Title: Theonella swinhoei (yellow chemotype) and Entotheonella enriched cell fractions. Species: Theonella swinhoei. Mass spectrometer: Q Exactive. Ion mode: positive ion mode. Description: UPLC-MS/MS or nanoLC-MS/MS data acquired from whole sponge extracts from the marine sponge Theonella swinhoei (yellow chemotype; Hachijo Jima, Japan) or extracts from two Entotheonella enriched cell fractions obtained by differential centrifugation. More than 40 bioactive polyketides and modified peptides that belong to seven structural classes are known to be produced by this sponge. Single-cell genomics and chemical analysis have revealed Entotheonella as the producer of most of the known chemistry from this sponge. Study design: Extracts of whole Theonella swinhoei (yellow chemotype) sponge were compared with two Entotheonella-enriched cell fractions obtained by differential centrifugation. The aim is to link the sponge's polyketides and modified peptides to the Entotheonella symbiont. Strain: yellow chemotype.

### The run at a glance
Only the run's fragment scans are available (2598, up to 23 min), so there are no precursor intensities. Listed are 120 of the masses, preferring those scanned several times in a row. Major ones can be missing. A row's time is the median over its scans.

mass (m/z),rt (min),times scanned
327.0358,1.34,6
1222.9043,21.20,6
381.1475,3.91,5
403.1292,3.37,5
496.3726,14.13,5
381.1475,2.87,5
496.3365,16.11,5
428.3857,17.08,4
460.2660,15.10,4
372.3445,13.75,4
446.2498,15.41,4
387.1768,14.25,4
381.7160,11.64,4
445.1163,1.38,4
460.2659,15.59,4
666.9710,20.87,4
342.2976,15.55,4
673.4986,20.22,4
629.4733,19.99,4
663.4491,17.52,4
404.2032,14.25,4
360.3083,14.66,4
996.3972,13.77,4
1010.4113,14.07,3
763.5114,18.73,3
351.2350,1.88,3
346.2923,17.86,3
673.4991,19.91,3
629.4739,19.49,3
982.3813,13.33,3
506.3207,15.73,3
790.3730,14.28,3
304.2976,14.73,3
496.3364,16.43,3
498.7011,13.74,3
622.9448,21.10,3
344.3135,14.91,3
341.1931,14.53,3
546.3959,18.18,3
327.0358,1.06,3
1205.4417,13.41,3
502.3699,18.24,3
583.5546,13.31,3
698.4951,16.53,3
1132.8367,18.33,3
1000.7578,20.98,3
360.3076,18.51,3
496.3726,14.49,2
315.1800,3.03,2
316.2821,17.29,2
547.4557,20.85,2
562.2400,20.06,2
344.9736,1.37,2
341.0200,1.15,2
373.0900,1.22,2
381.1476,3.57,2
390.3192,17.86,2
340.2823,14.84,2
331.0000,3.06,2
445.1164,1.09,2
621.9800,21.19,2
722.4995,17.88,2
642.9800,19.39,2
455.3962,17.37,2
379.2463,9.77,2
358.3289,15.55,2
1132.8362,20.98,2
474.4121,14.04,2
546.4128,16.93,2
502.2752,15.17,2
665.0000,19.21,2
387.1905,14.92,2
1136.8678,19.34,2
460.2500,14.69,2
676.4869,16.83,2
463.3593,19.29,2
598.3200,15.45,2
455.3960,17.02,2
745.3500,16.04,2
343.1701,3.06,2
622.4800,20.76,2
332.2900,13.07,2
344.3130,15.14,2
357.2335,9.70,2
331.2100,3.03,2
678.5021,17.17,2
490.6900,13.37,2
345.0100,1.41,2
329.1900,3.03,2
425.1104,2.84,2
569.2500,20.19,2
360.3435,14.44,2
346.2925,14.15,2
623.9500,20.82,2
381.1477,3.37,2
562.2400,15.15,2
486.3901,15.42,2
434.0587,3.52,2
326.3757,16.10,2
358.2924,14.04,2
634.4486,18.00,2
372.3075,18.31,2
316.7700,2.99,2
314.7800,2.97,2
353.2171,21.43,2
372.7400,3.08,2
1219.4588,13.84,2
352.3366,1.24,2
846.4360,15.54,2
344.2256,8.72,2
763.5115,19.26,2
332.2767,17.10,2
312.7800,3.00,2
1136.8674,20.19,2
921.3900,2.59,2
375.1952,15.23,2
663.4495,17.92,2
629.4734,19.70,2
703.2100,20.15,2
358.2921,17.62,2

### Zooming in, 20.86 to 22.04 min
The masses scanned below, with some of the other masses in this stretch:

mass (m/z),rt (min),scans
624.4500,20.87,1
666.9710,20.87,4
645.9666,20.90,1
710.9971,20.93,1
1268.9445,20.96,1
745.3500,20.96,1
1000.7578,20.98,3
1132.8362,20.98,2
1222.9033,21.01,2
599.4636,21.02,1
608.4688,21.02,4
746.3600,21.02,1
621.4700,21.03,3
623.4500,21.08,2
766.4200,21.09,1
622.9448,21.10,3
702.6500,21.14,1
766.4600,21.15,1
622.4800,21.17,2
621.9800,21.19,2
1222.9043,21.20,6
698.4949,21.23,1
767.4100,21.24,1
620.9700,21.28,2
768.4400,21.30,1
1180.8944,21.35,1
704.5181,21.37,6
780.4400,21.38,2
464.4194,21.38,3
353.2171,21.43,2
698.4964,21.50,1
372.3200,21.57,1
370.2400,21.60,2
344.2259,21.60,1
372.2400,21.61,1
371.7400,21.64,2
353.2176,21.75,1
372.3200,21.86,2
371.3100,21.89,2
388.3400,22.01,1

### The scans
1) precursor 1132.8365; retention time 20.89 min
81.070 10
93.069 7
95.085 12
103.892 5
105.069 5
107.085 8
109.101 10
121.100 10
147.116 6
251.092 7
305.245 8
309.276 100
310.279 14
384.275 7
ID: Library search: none. Formula: undetermined. Small ions: 147.116 C11H15+, 121.100 C9H13+, 109.101 C8H13+, 107.085 C8H11+, 105.069 C8H9+, 95.085 C7H11+, 93.069 C7H9+, 81.070 C6H9+.

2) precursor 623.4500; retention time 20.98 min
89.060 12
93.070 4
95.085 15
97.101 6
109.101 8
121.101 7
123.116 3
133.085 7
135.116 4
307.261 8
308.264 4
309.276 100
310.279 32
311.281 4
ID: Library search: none. Formula: undetermined. Small ions: 133.085 C6H13O3+, 121.101 C9H13+, 109.101 C8H13+, 97.101 C7H13+, 95.085 C7H11+, 89.060 C4H9O2+.

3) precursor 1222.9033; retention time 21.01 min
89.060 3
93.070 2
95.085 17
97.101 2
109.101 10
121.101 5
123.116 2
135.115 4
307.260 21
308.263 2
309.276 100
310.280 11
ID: Ion C66H128NO18+, likely [2M+NH4]+ of C33H62O9; structure open. Another ion of the same compound would help confirm this.
Fragment ions:
- 95.085 C7H11+
- 109.101 C8H13+
- 121.101 C9H13+
- 307.260 C20H35O2+
- 309.276 C20H37O2+

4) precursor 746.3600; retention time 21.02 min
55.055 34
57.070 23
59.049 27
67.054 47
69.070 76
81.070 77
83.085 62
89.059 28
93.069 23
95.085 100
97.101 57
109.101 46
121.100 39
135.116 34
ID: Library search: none. Formula candidates: C28H60NO21+ 0.29. Small ions: 135.116 C10H15+, 121.100 C9H13+, 109.101 C8H13+, 97.101 C7H13+, 95.085 C7H11+, 93.069 C7H9+, 89.059 C4H9O2+, 83.085 C6H11+, 81.070 C6H9+, 69.070 C5H9+, 67.054 C5H7+, 59.049 C3H7O+, 57.070 C4H9+, 55.055 C4H7+. Possible markers: 89.059 (polyethylene glycol unit).

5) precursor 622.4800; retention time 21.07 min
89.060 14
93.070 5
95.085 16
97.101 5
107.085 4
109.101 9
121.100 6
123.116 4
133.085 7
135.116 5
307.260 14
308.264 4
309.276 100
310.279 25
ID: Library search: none. Formula candidates: C40H64NO4+ 0.50. Small ions: 121.100 C9H13+, 109.101 C8H13+, 95.085 C7H11+, 89.060 C4H9O2+.

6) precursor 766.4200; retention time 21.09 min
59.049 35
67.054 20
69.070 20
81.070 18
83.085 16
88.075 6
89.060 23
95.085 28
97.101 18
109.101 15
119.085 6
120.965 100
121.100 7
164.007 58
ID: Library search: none. Formula: undetermined. Small ions: 121.100 C9H13+, 119.085 C9H11+, 109.101 C8H13+, 97.101 C7H13+, 95.085 C7H11+, 89.060 C4H9O2+, 88.075 C4H10NO+, 83.085 C6H11+, 81.070 C6H9+, 69.070 C5H9+, 67.054 C5H7+, 59.049 C3H7O+. Possible markers: 89.060 (polyethylene glycol unit).

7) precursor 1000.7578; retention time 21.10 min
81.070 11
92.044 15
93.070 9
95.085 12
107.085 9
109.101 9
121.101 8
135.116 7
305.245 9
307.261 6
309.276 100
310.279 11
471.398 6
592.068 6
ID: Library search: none. Formula: undetermined. Small ions: 135.116 C10H15+, 121.101 C9H13+, 109.101 C8H13+, 107.085 C8H11+, 95.085 C7H11+, 93.070 C7H9+, 81.070 C6H9+.

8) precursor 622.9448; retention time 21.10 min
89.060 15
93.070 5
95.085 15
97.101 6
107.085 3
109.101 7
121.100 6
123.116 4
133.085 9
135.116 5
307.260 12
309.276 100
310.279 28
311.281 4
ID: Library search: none. Formula: undetermined. Small ions: 121.100 C9H13+, 109.101 C8H13+, 97.101 C7H13+, 95.085 C7H11+, 89.060 C4H9O2+. Possible markers: 89.060 (polyethylene glycol unit).

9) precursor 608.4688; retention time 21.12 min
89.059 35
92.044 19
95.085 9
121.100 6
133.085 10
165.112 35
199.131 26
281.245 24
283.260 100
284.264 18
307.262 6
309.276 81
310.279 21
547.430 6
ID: Ion C32H66NO9+, likely [M+NH4]+ of C32H62O9; structure open.
Fragment ions:
- 95.085 C7H11+
- 121.100 C9H13+
- 165.112 C7H17O4+
- 199.131 C11H19O3+
- 281.245 C18H33O2+
- 283.260 C18H35O2+
- 307.262 C20H35O2+
- 309.276 C20H37O2+
Ranked candidates for C32H62O9 [M+NH4]+:
- 0.19 CCCCCCCCC=CCCCCCCCC(=O)OCCOCCOCCOCCOCCOCCOCCO (in silico)
- 0.81 other

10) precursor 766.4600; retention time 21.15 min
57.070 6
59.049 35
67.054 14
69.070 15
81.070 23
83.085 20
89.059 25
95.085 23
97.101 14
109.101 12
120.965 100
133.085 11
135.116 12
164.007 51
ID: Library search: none. Formula: undetermined. Small ions: 135.116 C10H15+, 133.085 C6H13O3+, 109.101 C8H13+, 97.101 C7H13+, 95.085 C7H11+, 89.059 C4H9O2+, 83.085 C6H11+, 81.070 C6H9+, 69.070 C5H9+, 67.054 C5H7+, 59.049 C3H7O+, 57.070 C4H9+. Possible markers: 89.059 (polyethylene glycol unit).

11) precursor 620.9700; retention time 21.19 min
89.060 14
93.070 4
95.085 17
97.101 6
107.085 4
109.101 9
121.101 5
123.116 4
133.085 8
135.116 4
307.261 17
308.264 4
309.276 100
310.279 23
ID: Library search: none. Formula: undetermined. Small ions: 121.101 C9H13+, 109.101 C8H13+, 97.101 C7H13+, 95.085 C7H11+, 89.060 C4H9O2+.

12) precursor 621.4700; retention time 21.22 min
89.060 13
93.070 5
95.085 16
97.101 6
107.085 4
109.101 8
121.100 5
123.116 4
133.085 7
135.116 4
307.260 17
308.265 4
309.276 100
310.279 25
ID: Tentative composition C33H66NO9+. What was isolated is the M+1 isotope of that ion.

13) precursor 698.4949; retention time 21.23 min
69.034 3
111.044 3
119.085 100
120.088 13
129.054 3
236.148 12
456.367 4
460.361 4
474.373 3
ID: Level 3: DGTS 32:7 | C42H67NO7 | [M+H]+.
Fragment ions:
- 119.085 C9H11+
- 236.148 C10H22NO5+

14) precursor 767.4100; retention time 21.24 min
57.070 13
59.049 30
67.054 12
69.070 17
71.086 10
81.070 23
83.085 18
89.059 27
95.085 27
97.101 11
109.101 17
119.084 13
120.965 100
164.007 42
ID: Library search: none. Formula: undetermined. Small ions: 119.084 C9H11+, 109.101 C8H13+, 97.101 C7H13+, 95.085 C7H11+, 89.059 C4H9O2+, 83.085 C6H11+, 81.070 C6H9+, 71.086 C5H11+, 69.070 C5H9+, 67.054 C5H7+, 59.049 C3H7O+, 57.070 C4H9+. Possible markers: 89.059 (polyethylene glycol unit).

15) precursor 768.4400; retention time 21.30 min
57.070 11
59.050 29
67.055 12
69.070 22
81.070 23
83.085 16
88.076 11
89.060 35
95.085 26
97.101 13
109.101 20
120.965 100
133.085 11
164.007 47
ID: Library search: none. Formula: undetermined. Small ions: 133.085 C6H13O3+, 109.101 C8H13+, 97.101 C7H13+, 95.085 C7H11+, 89.060 C4H9O2+, 88.076 C4H10NO+, 83.085 C6H11+, 81.070 C6H9+, 69.070 C5H9+, 67.055 C5H7+, 59.050 C3H7O+, 57.070 C4H9+. Possible markers: 89.060 (polyethylene glycol unit).

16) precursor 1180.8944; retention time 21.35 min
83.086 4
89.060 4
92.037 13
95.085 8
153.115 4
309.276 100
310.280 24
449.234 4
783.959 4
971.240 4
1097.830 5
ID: Tentative composition C64H126NO17+.
Fragment ions:
- 83.086 C6H11+
- 95.085 C7H11+
- 309.276 C20H37O2+
- 449.234 C21H37O10+
Ranked candidates for C64H122O17 [M+NH4]+:
- 0.17 CCCCCCCCC=CCCCCCCCC(=O)OCCOCCOCCOCCOCCOCCOCCOCCOCCOCCOCCOCCOCCOCCOC(=O)CCCCCCCC=CCCCCCCCC (in silico)
- 0.83 other

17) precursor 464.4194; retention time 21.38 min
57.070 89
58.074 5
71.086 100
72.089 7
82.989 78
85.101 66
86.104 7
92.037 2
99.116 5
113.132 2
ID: Ion formula C26H59NO3P+; adduct and structure open. Another ion of the same compound would help confirm this.
Fragment ions:
- 57.070 C4H9+
- 71.086 C5H11+
- 82.989 H4O3P+
- 85.101 C6H13+
- 99.116 C7H15+

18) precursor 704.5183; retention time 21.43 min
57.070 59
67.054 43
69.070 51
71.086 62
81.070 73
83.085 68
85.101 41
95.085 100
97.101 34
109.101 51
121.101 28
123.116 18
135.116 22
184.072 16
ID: Ion formula C38H75NO8P+; adduct and structure open. Likely class: Glycerophospholipids.
Fragment ions:
- 57.070 C4H9+
- 67.054 C5H7+
- 69.070 C5H9+
- 71.086 C5H11+
- 81.070 C6H9+
- 83.085 C6H11+
- 85.101 C6H13+
- 95.085 C7H11+
- 97.101 C7H13+
- 109.101 C8H13+
- 121.101 C9H13+
- 123.116 C9H15+
- 135.116 C10H15+
- 184.072 C5H15NO4P+

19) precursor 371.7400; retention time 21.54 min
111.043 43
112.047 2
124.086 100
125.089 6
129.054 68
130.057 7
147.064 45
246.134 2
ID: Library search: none. Formula: undetermined. Small ions: 124.086 C6H10N3+, 111.043 C6H7O2+.

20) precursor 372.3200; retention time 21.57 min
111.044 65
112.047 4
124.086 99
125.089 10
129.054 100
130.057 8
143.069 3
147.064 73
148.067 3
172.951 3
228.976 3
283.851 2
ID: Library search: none. Formula: undetermined. Small ions: 124.086 C6H10N3+, 111.044 C6H7O2+.

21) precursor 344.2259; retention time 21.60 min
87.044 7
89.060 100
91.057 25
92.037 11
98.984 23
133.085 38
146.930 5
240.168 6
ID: C14H30O8, seen as [M+NH4]+; assigned to heptaethylene glycol, OCCOCCOCCOCCOCCOCCOCCO.
Fragment ions:
- 87.044 C4H7O2+
- 89.060 C4H9O2+
- 133.085 C6H13O3+
Ranked candidates for C14H30O8 [M+NH4]+:
- 0.92 heptaethylene glycol, OCCOCCOCCOCCOCCOCCOCCO
- 0.08 other

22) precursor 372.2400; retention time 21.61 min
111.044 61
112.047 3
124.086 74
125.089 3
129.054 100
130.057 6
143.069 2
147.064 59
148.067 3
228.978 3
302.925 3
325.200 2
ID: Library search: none. Formula: undetermined. Small ions: 129.054 C6H9O3+, 124.086 C6H10N3+, 111.044 C6H7O2+.

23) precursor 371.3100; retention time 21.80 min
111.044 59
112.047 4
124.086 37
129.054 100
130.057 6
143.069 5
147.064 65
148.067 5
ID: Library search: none. Formula: undetermined. Small ions: 124.086 C6H10N3+, 111.044 C6H7O2+.

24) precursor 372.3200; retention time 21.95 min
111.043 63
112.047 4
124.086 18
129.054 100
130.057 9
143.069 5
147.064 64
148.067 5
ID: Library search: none. Formula: undetermined. Small ions: 143.069 C7H11O3+, 124.086 C6H10N3+, 111.043 C6H7O2+.

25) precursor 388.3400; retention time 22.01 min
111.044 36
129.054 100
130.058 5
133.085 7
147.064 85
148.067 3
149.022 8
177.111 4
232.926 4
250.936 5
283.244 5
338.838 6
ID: [M+NH4]+ of C22H42O4: Di(2-ethylhexyl) adipate, CCCCC(CC)COC(=O)CCCCC(=O)OCC(CC)CCCC, or an isomer much like it.
Fragment ions:
- 111.044 C6H7O2+
- 129.054 C6H9O3+
- 147.064 C6H11O4+
Ranked candidates for C22H42O4 [M+NH4]+:
- 0.45 Di(2-ethylhexyl) adipate, CCCCC(CC)COC(=O)CCCCC(=O)OCC(CC)CCCC
- 0.55 other

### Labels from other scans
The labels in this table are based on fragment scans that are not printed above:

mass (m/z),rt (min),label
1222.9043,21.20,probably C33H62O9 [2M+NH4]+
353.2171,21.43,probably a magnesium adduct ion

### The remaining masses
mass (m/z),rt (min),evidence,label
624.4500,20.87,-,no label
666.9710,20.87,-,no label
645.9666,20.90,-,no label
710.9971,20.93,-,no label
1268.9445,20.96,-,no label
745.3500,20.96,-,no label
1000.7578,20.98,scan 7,no label
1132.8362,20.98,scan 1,no label
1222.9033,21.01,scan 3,probably C33H62O9 [2M+NH4]+
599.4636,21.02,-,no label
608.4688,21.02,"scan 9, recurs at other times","probably C32H62O9 [M+NH4]+ (perhaps background, or a peak's tail)"
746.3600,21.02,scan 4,no label
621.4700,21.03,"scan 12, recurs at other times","perhaps an isotope peak of C33H66NO9+ (perhaps background, or a peak's tail)"
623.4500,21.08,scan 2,no label
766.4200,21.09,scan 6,no label
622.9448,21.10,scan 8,no label
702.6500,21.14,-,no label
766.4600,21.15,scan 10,no label
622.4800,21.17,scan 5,no label
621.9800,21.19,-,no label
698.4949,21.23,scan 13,"DGTS 32:7, C42H67NO7 [M+H]+"
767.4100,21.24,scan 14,no label
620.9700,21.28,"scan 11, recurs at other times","no label (perhaps background, or a peak's tail)"
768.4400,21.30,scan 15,no label
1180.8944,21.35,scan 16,tentatively C64H126NO17+
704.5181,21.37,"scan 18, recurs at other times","C38H75NO8P+ (perhaps background, or a peak's tail)"
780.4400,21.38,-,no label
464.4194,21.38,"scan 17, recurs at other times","probably C26H59NO3P+ (perhaps background, or a peak's tail)"
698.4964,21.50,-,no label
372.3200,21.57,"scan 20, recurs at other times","no label (perhaps background, or a peak's tail)"
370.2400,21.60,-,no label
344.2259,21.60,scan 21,"heptaethylene glycol, C14H30O8 [M+NH4]+, usually a lab contaminant"
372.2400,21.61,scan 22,no label
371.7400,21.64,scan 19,no label
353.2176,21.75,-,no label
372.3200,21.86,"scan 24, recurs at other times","no label (perhaps background, or a peak's tail)"
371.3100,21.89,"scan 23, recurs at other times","no label (perhaps background, or a peak's tail)"
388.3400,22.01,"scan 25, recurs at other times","Di(2-ethylhexyl) adipate or an isomer, C22H42O4 [M+NH4]+, usually a lab contaminant (perhaps background, or a peak's tail)"